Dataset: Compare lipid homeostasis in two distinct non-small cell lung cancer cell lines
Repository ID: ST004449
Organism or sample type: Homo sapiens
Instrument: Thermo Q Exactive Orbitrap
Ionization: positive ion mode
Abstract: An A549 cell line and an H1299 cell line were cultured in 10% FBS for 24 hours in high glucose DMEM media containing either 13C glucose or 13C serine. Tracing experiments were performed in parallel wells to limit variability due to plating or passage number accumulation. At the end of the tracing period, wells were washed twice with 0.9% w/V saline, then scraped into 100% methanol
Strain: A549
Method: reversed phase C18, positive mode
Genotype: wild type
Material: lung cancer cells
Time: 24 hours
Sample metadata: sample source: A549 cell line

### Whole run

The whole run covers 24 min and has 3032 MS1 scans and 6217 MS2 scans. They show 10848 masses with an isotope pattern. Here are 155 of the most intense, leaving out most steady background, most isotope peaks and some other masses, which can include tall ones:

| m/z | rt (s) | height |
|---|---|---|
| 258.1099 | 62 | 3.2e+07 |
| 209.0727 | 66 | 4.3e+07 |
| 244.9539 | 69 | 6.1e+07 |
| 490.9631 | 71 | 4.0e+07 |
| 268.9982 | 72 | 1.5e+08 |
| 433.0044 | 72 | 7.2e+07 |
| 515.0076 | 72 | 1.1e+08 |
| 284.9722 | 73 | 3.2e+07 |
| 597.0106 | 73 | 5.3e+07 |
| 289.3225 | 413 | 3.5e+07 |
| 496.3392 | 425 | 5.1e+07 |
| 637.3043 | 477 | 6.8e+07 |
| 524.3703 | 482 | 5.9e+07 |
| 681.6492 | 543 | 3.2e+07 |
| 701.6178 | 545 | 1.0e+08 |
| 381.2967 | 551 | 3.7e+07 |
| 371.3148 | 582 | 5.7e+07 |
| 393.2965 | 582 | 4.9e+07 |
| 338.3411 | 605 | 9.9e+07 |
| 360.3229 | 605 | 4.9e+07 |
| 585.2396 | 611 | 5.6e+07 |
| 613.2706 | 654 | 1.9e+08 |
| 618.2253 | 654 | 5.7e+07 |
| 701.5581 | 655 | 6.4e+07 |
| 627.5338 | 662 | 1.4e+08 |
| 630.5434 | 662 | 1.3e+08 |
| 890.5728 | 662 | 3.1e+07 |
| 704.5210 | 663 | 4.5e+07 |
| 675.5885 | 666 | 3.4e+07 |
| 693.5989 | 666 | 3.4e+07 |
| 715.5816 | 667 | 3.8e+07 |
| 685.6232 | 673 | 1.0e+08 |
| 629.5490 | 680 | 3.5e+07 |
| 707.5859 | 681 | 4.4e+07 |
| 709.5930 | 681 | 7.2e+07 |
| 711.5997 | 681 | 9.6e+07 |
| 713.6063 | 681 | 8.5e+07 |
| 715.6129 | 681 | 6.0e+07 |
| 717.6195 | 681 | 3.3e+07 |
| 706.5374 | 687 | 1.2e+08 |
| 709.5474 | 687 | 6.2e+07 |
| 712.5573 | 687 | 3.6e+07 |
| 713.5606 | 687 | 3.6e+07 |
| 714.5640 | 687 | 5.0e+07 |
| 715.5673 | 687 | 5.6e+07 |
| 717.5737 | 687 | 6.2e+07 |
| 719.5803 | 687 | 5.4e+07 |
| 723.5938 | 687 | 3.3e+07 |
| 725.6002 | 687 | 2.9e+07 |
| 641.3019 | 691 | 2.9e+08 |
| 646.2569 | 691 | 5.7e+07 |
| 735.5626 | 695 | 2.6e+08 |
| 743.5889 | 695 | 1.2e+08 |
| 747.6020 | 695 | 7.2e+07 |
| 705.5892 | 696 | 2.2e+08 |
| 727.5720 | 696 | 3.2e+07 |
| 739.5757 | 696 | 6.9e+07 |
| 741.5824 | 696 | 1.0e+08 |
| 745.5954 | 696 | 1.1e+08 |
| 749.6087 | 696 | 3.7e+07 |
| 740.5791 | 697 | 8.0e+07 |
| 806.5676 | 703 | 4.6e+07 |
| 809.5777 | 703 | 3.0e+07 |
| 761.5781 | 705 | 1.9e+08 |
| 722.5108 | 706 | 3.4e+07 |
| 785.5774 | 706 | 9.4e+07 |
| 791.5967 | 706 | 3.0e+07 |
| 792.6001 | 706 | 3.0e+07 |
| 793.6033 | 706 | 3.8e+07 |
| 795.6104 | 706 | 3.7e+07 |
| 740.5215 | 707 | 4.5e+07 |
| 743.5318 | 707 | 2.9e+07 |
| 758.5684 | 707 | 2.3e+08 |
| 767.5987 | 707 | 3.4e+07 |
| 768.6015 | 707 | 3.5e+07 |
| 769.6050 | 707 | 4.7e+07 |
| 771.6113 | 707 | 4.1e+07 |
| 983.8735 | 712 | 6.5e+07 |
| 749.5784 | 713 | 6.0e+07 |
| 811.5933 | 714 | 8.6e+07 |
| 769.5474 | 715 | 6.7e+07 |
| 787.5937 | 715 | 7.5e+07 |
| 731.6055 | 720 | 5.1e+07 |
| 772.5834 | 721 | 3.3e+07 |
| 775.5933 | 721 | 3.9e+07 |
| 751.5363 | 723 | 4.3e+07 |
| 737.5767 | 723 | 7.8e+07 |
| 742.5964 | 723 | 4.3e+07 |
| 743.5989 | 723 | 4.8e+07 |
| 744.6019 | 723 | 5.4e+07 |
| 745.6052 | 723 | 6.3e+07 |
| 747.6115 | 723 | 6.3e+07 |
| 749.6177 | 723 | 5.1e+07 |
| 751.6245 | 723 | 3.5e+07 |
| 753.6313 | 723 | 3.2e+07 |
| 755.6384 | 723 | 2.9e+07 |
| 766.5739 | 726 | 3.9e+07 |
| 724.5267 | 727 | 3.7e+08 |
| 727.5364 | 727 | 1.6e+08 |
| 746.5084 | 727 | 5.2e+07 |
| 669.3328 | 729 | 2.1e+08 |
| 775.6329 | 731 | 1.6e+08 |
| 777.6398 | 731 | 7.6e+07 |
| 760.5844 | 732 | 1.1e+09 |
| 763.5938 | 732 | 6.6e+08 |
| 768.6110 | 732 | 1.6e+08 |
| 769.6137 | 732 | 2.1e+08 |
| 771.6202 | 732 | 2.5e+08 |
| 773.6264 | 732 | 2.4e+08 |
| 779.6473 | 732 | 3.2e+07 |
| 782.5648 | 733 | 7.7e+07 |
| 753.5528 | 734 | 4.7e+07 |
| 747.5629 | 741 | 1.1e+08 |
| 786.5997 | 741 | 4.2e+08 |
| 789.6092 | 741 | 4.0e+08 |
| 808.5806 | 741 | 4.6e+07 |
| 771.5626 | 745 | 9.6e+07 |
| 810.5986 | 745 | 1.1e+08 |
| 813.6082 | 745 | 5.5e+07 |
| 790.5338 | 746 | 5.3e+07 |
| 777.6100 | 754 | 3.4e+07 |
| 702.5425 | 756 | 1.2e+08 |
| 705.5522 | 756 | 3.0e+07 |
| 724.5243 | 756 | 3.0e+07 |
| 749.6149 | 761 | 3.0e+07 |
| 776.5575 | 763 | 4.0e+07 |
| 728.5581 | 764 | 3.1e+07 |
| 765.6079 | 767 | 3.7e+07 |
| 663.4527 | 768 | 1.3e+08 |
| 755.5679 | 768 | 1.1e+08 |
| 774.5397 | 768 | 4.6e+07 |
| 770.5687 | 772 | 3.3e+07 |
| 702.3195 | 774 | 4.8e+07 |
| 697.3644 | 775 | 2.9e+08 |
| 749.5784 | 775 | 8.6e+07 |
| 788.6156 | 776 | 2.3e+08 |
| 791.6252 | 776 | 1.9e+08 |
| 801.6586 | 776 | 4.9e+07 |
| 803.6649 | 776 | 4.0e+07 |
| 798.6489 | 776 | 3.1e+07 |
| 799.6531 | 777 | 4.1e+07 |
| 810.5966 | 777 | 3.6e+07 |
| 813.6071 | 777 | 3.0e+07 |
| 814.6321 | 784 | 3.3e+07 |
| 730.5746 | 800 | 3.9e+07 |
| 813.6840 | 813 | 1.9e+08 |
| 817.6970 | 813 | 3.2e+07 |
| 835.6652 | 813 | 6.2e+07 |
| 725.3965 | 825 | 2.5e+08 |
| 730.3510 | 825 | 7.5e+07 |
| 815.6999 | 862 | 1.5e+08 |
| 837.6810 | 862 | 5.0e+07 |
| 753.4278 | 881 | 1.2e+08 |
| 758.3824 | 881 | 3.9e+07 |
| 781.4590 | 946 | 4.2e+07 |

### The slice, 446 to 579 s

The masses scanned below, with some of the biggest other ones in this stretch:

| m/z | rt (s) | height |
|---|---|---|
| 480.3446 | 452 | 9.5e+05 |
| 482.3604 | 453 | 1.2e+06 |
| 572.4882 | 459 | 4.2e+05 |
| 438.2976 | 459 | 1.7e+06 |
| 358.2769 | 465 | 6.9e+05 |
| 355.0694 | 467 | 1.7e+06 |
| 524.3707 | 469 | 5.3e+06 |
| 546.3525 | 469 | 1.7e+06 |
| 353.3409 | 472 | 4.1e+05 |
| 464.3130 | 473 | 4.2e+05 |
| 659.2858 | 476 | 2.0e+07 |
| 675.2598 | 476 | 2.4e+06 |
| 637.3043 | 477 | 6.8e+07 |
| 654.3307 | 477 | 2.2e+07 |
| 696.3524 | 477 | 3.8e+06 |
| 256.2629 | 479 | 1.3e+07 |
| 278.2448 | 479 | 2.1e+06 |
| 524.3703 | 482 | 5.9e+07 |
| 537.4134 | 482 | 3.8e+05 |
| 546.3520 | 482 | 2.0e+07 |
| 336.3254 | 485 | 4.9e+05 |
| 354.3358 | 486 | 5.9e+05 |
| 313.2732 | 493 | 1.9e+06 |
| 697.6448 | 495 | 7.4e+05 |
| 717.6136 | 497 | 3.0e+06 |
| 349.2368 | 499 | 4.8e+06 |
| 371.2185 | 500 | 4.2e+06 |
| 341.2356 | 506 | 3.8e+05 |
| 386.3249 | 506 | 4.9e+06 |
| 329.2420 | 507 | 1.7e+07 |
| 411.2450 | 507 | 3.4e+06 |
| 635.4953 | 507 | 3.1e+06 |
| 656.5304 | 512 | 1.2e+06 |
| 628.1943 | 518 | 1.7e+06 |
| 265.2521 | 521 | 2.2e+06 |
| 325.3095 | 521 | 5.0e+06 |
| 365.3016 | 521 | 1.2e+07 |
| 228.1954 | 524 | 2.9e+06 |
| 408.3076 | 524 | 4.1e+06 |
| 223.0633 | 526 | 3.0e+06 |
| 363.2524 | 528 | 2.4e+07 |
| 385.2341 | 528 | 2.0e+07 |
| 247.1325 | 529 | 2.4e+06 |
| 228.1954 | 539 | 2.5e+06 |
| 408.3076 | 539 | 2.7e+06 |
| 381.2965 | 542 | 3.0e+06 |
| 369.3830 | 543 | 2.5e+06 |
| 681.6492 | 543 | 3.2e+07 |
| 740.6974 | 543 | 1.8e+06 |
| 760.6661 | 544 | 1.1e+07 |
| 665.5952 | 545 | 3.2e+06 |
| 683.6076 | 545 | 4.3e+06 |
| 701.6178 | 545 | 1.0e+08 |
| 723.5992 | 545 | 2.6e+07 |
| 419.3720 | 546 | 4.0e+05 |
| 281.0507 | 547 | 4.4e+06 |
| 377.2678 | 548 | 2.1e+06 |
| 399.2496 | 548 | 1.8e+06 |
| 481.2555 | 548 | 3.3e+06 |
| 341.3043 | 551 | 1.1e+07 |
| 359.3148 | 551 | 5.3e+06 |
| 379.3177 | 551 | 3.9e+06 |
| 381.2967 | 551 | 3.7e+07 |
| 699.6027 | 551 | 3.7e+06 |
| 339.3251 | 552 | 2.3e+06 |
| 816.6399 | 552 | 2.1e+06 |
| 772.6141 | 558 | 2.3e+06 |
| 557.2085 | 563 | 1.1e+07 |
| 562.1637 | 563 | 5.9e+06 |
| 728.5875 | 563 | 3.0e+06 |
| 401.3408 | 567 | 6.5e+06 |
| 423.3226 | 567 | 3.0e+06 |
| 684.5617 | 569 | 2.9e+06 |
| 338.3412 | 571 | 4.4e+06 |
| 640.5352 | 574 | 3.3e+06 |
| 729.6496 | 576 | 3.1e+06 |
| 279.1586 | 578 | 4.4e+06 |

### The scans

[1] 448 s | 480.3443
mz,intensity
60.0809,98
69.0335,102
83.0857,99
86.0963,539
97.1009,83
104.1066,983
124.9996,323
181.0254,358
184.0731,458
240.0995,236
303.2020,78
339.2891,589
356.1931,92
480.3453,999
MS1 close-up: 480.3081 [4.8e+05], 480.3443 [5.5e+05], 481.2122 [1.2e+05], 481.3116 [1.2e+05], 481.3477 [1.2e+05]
Likely formula C24H50NO6P ([M+H]+, ion C24H51NO6P+). Likely class: Glycerophospholipids.
Assigned peaks: 480.3453 precursor; 339.2891 C21H39O3+; 240.0995 C8H19NO5P+; 184.0731 C5H15NO4P+; 181.0254 C5H10O5P+; 124.9996 C2H6O4P+; 104.1066 C5H14NO+; 97.1009 C7H13+; 86.0963 C5H12N+; 83.0857 C6H11+; 69.0335 C4H5O+; 60.0809 C3H10N+

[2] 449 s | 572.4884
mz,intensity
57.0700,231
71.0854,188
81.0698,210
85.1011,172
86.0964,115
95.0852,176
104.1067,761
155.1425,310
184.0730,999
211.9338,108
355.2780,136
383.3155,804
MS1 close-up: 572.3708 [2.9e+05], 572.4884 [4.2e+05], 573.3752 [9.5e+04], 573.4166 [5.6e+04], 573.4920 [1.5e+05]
Level 4: C33H66NO6+.
Assigned peaks: 383.3155 C23H43O4+ (C10H23NO2 lost); 155.1425 C10H19O+; 95.0852 C7H11+; 85.1011 C6H13+; 81.0698 C6H9+; 71.0854 C5H11+; 57.0700 C4H9+

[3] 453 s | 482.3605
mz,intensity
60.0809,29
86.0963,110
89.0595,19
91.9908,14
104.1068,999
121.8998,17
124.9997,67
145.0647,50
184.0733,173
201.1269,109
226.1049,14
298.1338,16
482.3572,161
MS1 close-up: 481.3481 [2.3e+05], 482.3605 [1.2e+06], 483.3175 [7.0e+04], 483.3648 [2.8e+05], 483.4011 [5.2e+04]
[M+H]+ of LPC O-16:0, C24H52NO6P; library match, given at the level the spectrum supports. Belongs to ether lysophosphatidylcholine.
Assigned peaks: 482.3572 precursor; 184.0733 C5H15NO4P+; 124.9997 C2H6O4P+; 104.1068 C5H14NO+; 86.0963 C5H12N+; 60.0809 C3H10N+

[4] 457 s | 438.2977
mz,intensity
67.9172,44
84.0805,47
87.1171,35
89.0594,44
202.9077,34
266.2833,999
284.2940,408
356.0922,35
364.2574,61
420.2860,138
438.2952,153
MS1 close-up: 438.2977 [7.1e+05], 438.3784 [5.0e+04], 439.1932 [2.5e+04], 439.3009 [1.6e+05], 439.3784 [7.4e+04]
LPE O-16:1, C21H44NO6P, [M+H]+ (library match). Belongs to ether lysophosphatidylethanolamine.
Assigned peaks: 438.2952 precursor; 420.2860 C21H43NO5P+ (H2O lost); 284.2940 C18H38NO+ (C3H7O5P lost); 266.2833 C18H36N+ (C3H9O6P lost); 84.0805 C5H10N+

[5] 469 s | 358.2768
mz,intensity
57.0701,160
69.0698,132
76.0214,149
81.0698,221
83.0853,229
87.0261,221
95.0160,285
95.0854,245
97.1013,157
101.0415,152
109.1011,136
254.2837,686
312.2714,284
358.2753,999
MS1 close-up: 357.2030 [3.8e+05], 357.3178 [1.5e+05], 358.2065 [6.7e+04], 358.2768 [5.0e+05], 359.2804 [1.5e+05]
Likely formula C20H39NO2S ([M+H]+, ion C20H40NO2S+). Likely class: Carboxylic acids and derivatives.
Assigned peaks: 358.2753 precursor; 312.2714 C19H38NS+ (CH2O2 lost); 254.2837 C17H36N+ (C3H4O2S lost); 109.1011 C8H13+; 101.0415 C5H9S+; 97.1013 C7H13+; 95.0854 C7H11+; 95.0160 C2H7O2S+; 87.0261 C4H7S+; 83.0853 C6H11+; 81.0698 C6H9+; 76.0214 C2H6NS+; 69.0698 C5H9+; 57.0701 C4H9+
Candidates for C20H39NO2S [M+H]+, with the chance of each: CCCCCCCCCCCCCCCCC1NC(C(=O)O)CS1 (in silico): 14%; CCCCCCCCC=CCCCCCCCNC(CS)C(=O)O (in silico): 5%; other: 81%

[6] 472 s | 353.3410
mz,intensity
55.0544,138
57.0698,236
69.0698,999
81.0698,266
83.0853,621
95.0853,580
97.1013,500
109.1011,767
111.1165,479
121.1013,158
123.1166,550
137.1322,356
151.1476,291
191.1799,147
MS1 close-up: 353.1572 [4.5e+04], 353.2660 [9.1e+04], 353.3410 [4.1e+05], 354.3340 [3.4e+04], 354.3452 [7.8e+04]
Likely formula C23H44O2 ([M+H]+, ion C23H45O2+).
Assigned peaks: 191.1799 C14H23+; 151.1476 C11H19+; 137.1322 C10H17+; 123.1166 C9H15+; 121.1013 C9H13+; 111.1165 C8H15+; 109.1011 C8H13+; 97.1013 C7H13+; 95.0853 C7H11+; 83.0853 C6H11+; 81.0698 C6H9+; 69.0698 C5H9+; 57.0698 C4H9+; 55.0544 C4H7+

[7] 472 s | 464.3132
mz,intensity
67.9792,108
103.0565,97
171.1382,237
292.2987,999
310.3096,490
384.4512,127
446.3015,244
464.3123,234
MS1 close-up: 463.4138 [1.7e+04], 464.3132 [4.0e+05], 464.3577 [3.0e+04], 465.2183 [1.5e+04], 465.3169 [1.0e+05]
Lipid LPE O-18:2 (C23H46NO6P, [M+H]+); chains and positions are not fixed.
Assigned peaks: 464.3123 precursor; 446.3015 C23H45NO5P+ (H2O lost); 310.3096 C20H40NO+ (C3H7O5P lost); 292.2987 C20H38N+ (C3H9O6P lost); 171.1382 C10H19O2+

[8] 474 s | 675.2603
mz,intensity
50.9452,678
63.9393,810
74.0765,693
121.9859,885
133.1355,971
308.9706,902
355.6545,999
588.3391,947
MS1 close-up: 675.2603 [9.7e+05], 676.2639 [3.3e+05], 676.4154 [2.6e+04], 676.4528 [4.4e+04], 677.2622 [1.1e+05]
Ion formula probably C33H50KO8P2+. This ion alone may not settle the call. Much of the strong signal is not assigned to this ion.

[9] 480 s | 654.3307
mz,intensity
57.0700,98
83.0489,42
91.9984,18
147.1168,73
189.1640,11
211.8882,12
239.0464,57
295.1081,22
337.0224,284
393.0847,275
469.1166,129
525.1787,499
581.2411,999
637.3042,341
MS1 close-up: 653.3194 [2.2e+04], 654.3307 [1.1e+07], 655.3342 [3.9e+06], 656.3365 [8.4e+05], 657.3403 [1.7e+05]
Appears at about the same time as scan 8, and the two masses fit one molecule, C33H50O8P2, as [M+K]+ there and [M+NH4]+ here. Tentatively CC(C)(C)c1ccc(OP2(=O)OCC3(CO2)COP(=O)(Oc2ccc(C(C)(C)C)cc2C(C)(C)C)OC3)c(C(C)(C)C)c1 (C33H50O8P2, [M+NH4]+). Likely class: Organic phosphoric acids and derivatives.
Assigned peaks: 637.3042 C33H51O8P2+ (NH3 lost); 581.2411 C29H43O8P2+ (C4H11N lost); 525.1787 C25H35O8P2+ (C8H19N lost); 469.1166 C21H27O8P2+ (C12H27N lost); 393.0847 C15H23O8P2+; 337.0224 C11H15O8P2+; 239.0464 C11H12O4P+; 147.1168 C11H15+; 83.0489 C5H7O+; 57.0700 C4H9+
Candidates for C33H50O8P2 [M+NH4]+, with the chance of each: CC(C)(C)c1ccc(OP2(=O)OCC3(CO2)COP(=O)(Oc2ccc(C(C)(C)C)cc2C(C)(C)C)OC3)c(C(C)(C)C)c1: 66%; other: 34%

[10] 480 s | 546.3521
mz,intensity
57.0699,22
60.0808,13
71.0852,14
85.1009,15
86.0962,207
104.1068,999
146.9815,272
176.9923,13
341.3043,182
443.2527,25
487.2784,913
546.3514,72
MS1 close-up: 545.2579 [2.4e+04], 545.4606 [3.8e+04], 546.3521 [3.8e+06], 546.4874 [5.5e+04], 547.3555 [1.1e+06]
Lipid LPC 18:0 (C26H54NO7P, [M+Na]+), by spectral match. Belongs to lysophosphatidylcholine.
Assigned peaks: 546.3514 precursor; 487.2784 C23H45NaO7P+ (C3H9N lost); 443.2527 C21H41NaO6P+ (C5H13NO lost); 341.3043 C21H41O3+; 176.9923 C3H7NaO5P+; 146.9815 C2H5NaO4P+; 104.1068 C5H14NO+; 86.0962 C5H12N+; 85.1009 C6H13+

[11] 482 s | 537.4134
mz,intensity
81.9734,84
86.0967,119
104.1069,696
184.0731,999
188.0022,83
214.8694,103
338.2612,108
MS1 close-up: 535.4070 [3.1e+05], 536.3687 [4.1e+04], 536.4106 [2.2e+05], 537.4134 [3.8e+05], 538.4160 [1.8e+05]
Low-mass fragments fit 104.1069 C5H14NO+, 86.0967 C5H12N+. Often a marker: 104.1069 (choline); isomers are possible.

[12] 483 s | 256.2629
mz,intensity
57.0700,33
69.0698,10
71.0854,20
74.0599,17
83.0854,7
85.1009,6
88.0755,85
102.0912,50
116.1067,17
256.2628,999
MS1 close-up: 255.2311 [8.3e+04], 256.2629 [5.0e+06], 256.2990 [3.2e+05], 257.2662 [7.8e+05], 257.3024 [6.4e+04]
[M+H]+, C16H33NO, CCCCCCCCCCCCCCCC(N)=O, Palmitamide [level 2] Chain, branch and double-bond positions are not determined. Class: Fatty Acyls.
Assigned peaks: 256.2628 precursor; 116.1067 C6H14NO+ (C10H20 lost); 102.0912 C5H12NO+ (C11H22 lost); 88.0755 C4H10NO+ (C12H24 lost); 85.1009 C6H13+ (C10H21NO lost); 83.0854 C6H11+ (C10H23NO lost); 74.0599 C3H8NO+ (C13H26 lost); 71.0854 C5H11+ (C11H23NO lost); 69.0698 C5H9+ (C11H25NO lost); 57.0700 C4H9+ (C12H25NO lost)

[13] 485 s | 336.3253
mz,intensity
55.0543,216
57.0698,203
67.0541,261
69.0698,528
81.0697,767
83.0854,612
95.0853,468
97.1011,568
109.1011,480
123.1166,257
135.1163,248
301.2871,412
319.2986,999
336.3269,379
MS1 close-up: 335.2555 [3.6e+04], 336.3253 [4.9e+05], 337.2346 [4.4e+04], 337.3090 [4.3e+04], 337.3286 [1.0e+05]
The ion is C22H42NO+.
Assigned peaks: 336.3269 precursor; 319.2986 C22H39O+ (NH3 lost); 301.2871 C22H37+ (H2O + NH3 lost); 135.1163 C10H15+; 123.1166 C9H15+; 109.1011 C8H13+; 97.1011 C7H13+; 95.0853 C7H11+; 83.0854 C6H11+; 81.0697 C6H9+; 69.0698 C5H9+; 67.0541 C5H7+; 57.0698 C4H9+; 55.0543 C4H7+

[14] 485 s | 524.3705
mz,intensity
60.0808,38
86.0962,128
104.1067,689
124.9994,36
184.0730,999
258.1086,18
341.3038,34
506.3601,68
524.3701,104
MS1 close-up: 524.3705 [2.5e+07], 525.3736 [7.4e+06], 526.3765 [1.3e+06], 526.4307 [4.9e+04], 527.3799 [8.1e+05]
Appears at about the same time as scan 10, and the two masses fit one molecule, C26H54NO7P, as [M+Na]+ there and [M+H]+ here. lysophosphatidylcholine; LPC 18:0; C26H54NO7P; [M+H]+.
Assigned peaks: 524.3701 precursor; 506.3601 C26H53NO6P+ (H2O lost); 184.0730 C5H15NO4P+; 104.1067 C5H14NO+; 86.0962 C5H12N+

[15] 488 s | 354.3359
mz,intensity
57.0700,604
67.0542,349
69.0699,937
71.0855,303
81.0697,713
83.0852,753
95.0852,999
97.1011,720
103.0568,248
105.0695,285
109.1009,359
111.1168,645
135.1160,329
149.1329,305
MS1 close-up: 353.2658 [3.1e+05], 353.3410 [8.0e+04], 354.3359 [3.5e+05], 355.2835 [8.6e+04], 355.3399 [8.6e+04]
The ion is C22H44NO2+.
Assigned peaks: 149.1329 C11H17+; 135.1160 C10H15+; 111.1168 C8H15+; 109.1009 C8H13+; 105.0695 C8H9+; 97.1011 C7H13+; 95.0852 C7H11+; 83.0852 C6H11+; 81.0697 C6H9+; 71.0855 C5H11+; 69.0699 C5H9+; 67.0542 C5H7+; 57.0700 C4H9+

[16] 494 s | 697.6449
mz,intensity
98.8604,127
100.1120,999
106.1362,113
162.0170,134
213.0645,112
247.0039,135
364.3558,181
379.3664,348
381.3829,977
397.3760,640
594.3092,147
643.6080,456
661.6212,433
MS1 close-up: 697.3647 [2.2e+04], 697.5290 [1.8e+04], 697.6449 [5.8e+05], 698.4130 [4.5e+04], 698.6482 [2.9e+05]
Likely formula C42H84N2O5 ([M+H]+, ion C42H85N2O5+). Likely class: Fatty Acyls.
Assigned peaks: 661.6212 C42H81N2O3+ (2 H2O lost); 381.3829 C24H49N2O+; 379.3664 C24H47N2O+; 364.3558 C24H46NO+; 100.1120 C6H14N+
Candidates for C42H84N2O5 [M+H]+, with the chance of each: CCCCCCC(O)CCCCCCCCCCC(=O)NCCCCCCNC(=O)CCCCCCCCCCC(O)CCCCCCO (in silico): 16%; other: 84%

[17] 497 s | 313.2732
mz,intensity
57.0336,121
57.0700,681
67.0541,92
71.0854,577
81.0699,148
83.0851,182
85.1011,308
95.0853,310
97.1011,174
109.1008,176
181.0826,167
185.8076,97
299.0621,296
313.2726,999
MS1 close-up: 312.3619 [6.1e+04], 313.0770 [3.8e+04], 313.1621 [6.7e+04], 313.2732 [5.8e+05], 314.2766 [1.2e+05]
Probably MG 16:0, C19H38O4, as [M+H-H2O]+.
Assigned peaks: 313.2726 precursor; 109.1008 C8H13+; 97.1011 C7H13+; 95.0853 C7H11+; 85.1011 C6H13+; 83.0851 C6H11+; 81.0699 C6H9+; 71.0854 C5H11+; 67.0541 C5H7+; 57.0700 C4H9+; 57.0336 C3H5O+

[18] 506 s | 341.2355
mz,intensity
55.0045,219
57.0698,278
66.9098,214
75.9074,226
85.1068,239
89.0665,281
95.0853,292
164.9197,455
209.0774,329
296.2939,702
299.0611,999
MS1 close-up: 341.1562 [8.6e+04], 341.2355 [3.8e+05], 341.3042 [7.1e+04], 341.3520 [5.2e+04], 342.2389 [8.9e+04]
Low-mass fragments fit 95.0853 C7H11+, 57.0698 C4H9+.

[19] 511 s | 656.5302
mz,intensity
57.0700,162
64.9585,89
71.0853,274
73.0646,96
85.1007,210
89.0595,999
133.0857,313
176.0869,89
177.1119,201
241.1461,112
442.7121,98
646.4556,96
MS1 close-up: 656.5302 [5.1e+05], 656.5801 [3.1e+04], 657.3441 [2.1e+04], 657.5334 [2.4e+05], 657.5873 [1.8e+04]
Tentatively CCCCCCCCCCCCCCCCOCCOCCOCCOCCOCCOCCOCCOCCOCCO or a related isomer (C34H70O10, [M+NH4]+). Likely class: Organooxygen compounds.
Assigned peaks: 241.1461 C16H19NO+•; 85.1007 C6H13+; 73.0646 C4H9O+; 71.0853 C5H11+; 57.0700 C4H9+

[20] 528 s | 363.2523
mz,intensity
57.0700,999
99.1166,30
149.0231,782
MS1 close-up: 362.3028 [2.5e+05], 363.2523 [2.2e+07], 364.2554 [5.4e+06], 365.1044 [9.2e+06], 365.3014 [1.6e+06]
Tentatively Diheptyl phthalate, CCCCCCCOC(=O)c1ccccc1C(=O)OCCCCCCC or a related isomer (C22H34O4, [M+H]+). Likely class: Benzene and substituted derivatives.
Assigned peaks: 149.0231 C8H5O3+; 57.0700 C4H9+

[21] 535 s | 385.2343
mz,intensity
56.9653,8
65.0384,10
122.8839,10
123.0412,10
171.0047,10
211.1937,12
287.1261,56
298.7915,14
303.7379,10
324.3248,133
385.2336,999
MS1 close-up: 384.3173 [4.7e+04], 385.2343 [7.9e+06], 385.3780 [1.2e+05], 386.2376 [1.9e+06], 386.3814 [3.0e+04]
Comes out with scan 20, and the two masses fit one molecule, C22H34O4, as [M+H]+ there and [M+Na]+ here. So this ion is probably C22H34NaO4+.

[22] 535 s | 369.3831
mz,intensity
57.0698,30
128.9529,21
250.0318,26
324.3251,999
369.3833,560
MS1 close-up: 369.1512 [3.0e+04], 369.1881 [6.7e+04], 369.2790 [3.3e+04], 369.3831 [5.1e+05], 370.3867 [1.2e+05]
Likely Stearamidopropyl dimethylamine, CCCCCCCCCCCCCCCCCC(=O)NCCCN(C)C or a close isomer (C23H48N2O, [M+H]+). Likely class: Fatty Acyls. This scan alone may not settle the call.
Assigned peaks: 369.3833 precursor; 324.3251 C21H42NO+ (C2H7N lost)

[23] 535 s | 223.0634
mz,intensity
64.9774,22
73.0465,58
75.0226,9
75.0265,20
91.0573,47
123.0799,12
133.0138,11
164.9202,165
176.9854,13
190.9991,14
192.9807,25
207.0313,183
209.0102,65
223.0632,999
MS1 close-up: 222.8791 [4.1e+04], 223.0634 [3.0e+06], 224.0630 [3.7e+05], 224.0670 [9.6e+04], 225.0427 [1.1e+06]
Reads as siloxane background ion.

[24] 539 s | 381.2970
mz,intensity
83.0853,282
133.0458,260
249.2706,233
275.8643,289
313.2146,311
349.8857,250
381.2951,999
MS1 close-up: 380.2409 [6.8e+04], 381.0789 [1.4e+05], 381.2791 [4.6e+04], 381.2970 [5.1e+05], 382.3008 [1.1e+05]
The ion is C21H42NaO4+. This ion alone may not settle the call.

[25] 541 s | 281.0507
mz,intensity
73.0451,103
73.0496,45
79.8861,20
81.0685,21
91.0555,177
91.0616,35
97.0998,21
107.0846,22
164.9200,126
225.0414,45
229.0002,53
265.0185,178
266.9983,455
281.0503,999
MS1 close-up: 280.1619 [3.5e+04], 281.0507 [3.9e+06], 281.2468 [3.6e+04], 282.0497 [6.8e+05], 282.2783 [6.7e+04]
Reads as siloxane background ion.

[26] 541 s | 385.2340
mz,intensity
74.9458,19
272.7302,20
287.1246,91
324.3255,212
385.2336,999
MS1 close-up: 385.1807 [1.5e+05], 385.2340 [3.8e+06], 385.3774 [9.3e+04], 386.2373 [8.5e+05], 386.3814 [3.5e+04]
This mass peaks at the same time as that of scan 20, and the two masses fit one molecule, C22H34O4, as [M+H]+ there and [M+Na]+ here. So this ion is probably C22H34NaO4+.

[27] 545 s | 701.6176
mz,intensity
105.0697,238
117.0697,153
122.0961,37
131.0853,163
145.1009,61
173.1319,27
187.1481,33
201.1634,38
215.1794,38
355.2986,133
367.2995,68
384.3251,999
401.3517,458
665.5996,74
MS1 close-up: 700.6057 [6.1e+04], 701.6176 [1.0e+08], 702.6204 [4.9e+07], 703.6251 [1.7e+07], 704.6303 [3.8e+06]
Ion formula probably C44H81N2O4+. Likely class: Fatty Acyls.
Assigned peaks: 665.5996 C44H77N2O2+ (2 H2O lost); 401.3517 C26H45N2O+; 384.3251 C26H42NO+; 367.2995 C26H39O+; 355.2986 C25H39O+; 145.1009 C11H13+; 131.0853 C10H11+; 117.0697 C9H9+; 105.0697 C8H9+
Candidates for C44H80N2O4 [M+H]+, with the chance of each: CCCCCCC(O)CCCCCCCCCCC(=O)NCc1cccc(CNC(=O)CCCCCCCCCCC(O)CCCCCC)c1: 33%; other: 67%

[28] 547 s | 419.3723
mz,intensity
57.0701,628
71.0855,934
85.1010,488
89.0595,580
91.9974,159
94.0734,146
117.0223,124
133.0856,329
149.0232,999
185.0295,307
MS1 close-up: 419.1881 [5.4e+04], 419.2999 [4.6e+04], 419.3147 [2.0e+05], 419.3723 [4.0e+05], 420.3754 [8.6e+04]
Ion formula probably C24H51O5+.
Assigned peaks: 85.1010 C6H13+; 71.0855 C5H11+; 57.0701 C4H9+
Candidates for C24H50O5 [M+H]+, with the chance of each: 2-[2-[2-(2-hexadecoxyethoxy)ethoxy]ethoxy]ethanol, CCCCCCCCCCCCCCCCOCCOCCOCCOCCO: 49%; other: 51%

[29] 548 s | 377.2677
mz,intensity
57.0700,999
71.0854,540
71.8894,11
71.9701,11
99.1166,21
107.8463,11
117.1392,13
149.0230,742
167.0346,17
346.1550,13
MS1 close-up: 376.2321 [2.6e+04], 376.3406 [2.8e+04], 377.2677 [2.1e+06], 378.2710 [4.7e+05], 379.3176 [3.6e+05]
Likely formula C23H36O4 ([M+H]+, ion C23H37O4+). Likely class: Benzene and substituted derivatives.
Assigned peaks: 149.0230 C8H5O3+; 71.0854 C5H11+; 57.0700 C4H9+
Candidates for C23H36O4 [M+H]+, with the chance of each: CC(C)CCCCCOC(=O)c1ccccc1C(=O)OCCCCC(C)C (in silico): 12%; other: 88%

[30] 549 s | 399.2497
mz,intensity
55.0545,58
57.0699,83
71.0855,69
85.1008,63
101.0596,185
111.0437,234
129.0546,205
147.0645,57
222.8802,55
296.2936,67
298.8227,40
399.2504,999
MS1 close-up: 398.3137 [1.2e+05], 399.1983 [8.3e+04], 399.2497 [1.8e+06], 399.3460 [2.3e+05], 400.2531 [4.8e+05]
Comes out with scan 29, and together they fit one molecule, C23H36O4, as [M+H]+ there and [M+Na]+ here. Tentatively 1-O-heptyl 2-O-(6-methylheptyl) benzene-1,2-dicarboxylate, CCCCCCCOC(=O)c1ccccc1C(=O)OCCCCCC(C)C or a related isomer (C23H36O4, [M+Na]+). Likely class: Benzene and substituted derivatives. This ion alone may not settle the call.
Assigned peaks: 399.2504 precursor; 147.0645 C6H11O4+; 129.0546 C6H9O3+; 111.0437 C6H7O2+; 101.0596 C5H9O2+; 85.1008 C6H13+; 71.0855 C5H11+; 57.0699 C4H9+; 55.0545 C4H7+

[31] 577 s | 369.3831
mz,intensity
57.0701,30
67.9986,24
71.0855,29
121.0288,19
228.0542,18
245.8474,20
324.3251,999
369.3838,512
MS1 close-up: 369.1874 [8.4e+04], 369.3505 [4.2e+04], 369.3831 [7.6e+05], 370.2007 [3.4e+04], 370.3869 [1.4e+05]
Likely Stearamidopropyl dimethylamine, CCCCCCCCCCCCCCCCCC(=O)NCCCN(C)C or a close isomer (C23H48N2O, [M+H]+). Likely class: Fatty Acyls.
Assigned peaks: 369.3838 precursor; 324.3251 C21H42NO+ (C2H7N lost)

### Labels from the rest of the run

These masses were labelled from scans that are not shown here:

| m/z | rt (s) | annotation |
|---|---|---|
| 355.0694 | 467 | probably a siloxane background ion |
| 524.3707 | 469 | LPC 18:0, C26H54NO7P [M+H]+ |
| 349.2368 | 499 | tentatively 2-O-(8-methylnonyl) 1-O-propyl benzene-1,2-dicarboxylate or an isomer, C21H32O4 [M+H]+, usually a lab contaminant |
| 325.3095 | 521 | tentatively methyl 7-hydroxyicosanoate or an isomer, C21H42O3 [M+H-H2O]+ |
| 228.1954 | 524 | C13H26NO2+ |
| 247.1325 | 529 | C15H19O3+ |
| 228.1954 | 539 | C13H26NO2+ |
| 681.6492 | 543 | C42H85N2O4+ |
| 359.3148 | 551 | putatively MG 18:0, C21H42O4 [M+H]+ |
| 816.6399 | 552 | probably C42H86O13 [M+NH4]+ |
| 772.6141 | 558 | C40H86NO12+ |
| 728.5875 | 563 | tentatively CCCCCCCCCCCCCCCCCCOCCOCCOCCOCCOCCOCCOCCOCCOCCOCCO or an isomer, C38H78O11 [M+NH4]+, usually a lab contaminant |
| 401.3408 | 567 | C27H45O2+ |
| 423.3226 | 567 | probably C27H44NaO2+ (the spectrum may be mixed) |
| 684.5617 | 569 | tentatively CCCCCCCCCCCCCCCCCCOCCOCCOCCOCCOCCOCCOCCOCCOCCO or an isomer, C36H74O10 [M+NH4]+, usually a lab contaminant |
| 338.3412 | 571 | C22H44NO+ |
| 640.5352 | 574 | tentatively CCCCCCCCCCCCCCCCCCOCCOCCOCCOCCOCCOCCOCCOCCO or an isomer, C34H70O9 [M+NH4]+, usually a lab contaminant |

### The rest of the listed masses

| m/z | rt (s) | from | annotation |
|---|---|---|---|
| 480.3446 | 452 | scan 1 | probably C24H50NO6P [M+H]+ |
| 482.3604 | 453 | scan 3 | putatively LPC O-16:0, C24H52NO6P [M+H]+ |
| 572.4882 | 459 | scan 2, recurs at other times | C33H66NO6+ (perhaps background, or a peak's tail) |
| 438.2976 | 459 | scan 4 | putatively LPE O-16:1, C21H44NO6P [M+H]+ |
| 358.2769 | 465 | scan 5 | probably C20H39NO2S [M+H]+ |
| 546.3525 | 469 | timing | probably [M+Na]+ of the molecule that gives 524.3707 (LPC 18:0) |
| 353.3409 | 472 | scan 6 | probably C23H44O2 [M+H]+ |
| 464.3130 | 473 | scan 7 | LPE O-18:2, C23H46NO6P [M+H]+ |
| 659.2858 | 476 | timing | probably [M+Na]+ of the molecule that gives 654.3307 (C33H50O8P2), usually a lab contaminant |
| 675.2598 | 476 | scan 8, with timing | probably [M+K]+ of the molecule that gives 654.3307 (C33H50O8P2), usually a lab contaminant |
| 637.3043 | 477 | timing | probably [M+H]+ of the molecule that gives 654.3307 (C33H50O8P2), usually a lab contaminant |
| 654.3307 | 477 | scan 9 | tentatively CC(C)(C)c1ccc(OP2(=O)OCC3(CO2)COP(=O)(Oc2ccc(C(C)(C)C)cc2C(C)(C)C)OC3)c(C(C)(C)C)c1, C33H50O8P2 [M+NH4]+, usually a lab contaminant |
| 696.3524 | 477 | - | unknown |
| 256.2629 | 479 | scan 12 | putatively Palmitamide or an isomer, C16H33NO [M+H]+, usually a lab contaminant |
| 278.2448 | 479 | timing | probably [M+Na]+ of the molecule that gives 256.2629 (putatively Palmitamide or an isomer), usually a lab contaminant |
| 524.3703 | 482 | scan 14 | LPC 18:0, C26H54NO7P [M+H]+ |
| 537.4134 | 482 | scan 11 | unknown |
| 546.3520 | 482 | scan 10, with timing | probably [M+Na]+ of the molecule that gives 524.3703 (LPC 18:0) |
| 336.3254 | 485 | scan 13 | C22H42NO+ |
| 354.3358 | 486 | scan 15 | C22H44NO2+ |
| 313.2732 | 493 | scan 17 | likely MG 16:0, C19H38O4 [M+H-H2O]+ |
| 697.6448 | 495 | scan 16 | probably C42H84N2O5 [M+H]+ |
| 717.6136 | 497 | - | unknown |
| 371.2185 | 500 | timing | probably [M+Na]+ of the molecule that gives 349.2368 (C21H32O4), usually a lab contaminant |
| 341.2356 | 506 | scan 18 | unknown |
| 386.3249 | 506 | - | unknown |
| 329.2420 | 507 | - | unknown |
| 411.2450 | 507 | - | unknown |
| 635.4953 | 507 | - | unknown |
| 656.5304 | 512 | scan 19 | tentatively CCCCCCCCCCCCCCCCOCCOCCOCCOCCOCCOCCOCCOCCOCCO or an isomer, C34H70O10 [M+NH4]+, usually a lab contaminant |
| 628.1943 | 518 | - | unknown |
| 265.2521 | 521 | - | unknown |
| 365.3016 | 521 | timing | probably [M+Na]+ of the molecule that gives 325.3095 (tentatively methyl 7-hydroxyicosanoate or an isomer) |
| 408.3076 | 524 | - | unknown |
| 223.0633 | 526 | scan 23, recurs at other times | probably a siloxane background ion (perhaps background, or a peak's tail) |
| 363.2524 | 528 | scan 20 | tentatively Diheptyl phthalate or an isomer, C22H34O4 [M+H]+, usually a lab contaminant |
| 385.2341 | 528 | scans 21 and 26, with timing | probably [M+Na]+ of the molecule that gives 363.2524 (tentatively Diheptyl phthalate or an isomer), usually a lab contaminant |
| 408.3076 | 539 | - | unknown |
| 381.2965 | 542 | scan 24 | probably C21H42NaO4+ |
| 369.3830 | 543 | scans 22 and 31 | likely Stearamidopropyl dimethylamine or an isomer, C23H48N2O [M+H]+, usually a lab contaminant |
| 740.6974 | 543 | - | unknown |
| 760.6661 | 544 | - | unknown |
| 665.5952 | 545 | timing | probably [M+H-2H2O]+ of the molecule that gives 701.6178 (tentatively C44H80N2O4) |
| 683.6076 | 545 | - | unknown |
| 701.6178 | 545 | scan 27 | tentatively C44H81N2O4+, which with 723.5992 and 665.5952 fits [M+H]+ of C44H80N2O4 |
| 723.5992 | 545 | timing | probably [M+Na]+ of the molecule that gives 701.6178 (tentatively C44H80N2O4) |
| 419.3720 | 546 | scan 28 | tentatively C24H51O5+ |
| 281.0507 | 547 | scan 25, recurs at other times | probably a siloxane background ion (perhaps background, or a peak's tail) |
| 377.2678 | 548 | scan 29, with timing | probably [M+H]+ of the molecule that gives 399.2496 (C23H36O4), usually a lab contaminant |
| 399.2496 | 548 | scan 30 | tentatively 1-O-heptyl 2-O-(6-methylheptyl) benzene-1,2-dicarboxylate or an isomer, C23H36O4 [M+Na]+, usually a lab contaminant |
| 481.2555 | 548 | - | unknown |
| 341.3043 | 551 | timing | probably [M+H-H2O]+ of the molecule that gives 359.3148 (putatively MG 18:0) |
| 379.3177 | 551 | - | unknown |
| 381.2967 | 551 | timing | probably [M+Na]+ of the molecule that gives 359.3148 (putatively MG 18:0) |
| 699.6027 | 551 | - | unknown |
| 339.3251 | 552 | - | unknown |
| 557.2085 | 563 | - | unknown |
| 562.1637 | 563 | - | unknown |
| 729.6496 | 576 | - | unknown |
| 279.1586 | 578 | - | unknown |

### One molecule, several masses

- At 469 s, 2 masses probably come from one molecule, LPC 18:0 (C26H54NO7P): 524.3707 [M+H]+ and 546.3525 [M+Na]+.
- At 477 s, 4 masses probably come from one molecule, tentatively CC(C)(C)c1ccc(OP2(=O)OCC3(CO2)COP(=O)(Oc2ccc(C(C)(C)C)cc2C(C)(C)C)OC3)c(C(C)(C)C)c1 (C33H50O8P2), usually a lab contaminant: 654.3307 [M+NH4]+, 637.3043 [M+H]+, 659.2858 [M+Na]+ and 675.2598 [M+K]+.
- At 479 s, 2 masses probably come from one molecule, putatively Palmitamide or an isomer (C16H33NO), usually a lab contaminant: 256.2629 [M+H]+ and 278.2448 [M+Na]+.
- At 482 s, 2 masses probably come from one molecule, LPC 18:0 (C26H54NO7P): 524.3703 [M+H]+ and 546.3520 [M+Na]+.
- At 499 s, 2 masses probably come from one molecule, tentatively 2-O-(8-methylnonyl) 1-O-propyl benzene-1,2-dicarboxylate or an isomer (C21H32O4), usually a lab contaminant: 349.2368 [M+H]+ and 371.2185 [M+Na]+.
- At 521 s, 2 masses probably come from one molecule, tentatively methyl 7-hydroxyicosanoate or an isomer (C21H42O3): 325.3095 [M+H-H2O]+ and 365.3016 [M+Na]+.
- At 528 s, 2 masses probably come from one molecule, tentatively Diheptyl phthalate or an isomer (C22H34O4), usually a lab contaminant: 363.2524 [M+H]+ and 385.2341 [M+Na]+.
- At 545 s, 3 masses probably come from one molecule, C44H80N2O4: 701.6178 [M+H]+, 723.5992 [M+Na]+ and 665.5952 [M+H-2H2O]+.
- At 548 s, 2 masses probably come from one molecule, tentatively 1-O-heptyl 2-O-(6-methylheptyl) benzene-1,2-dicarboxylate or an isomer (C23H36O4), usually a lab contaminant: 399.2496 [M+Na]+ and 377.2678 [M+H]+.
- At 551 s, 3 masses probably come from one molecule, putatively MG 18:0 (C21H42O4): 359.3148 [M+H]+, 381.2967 [M+Na]+ and 341.3043 [M+H-H2O]+.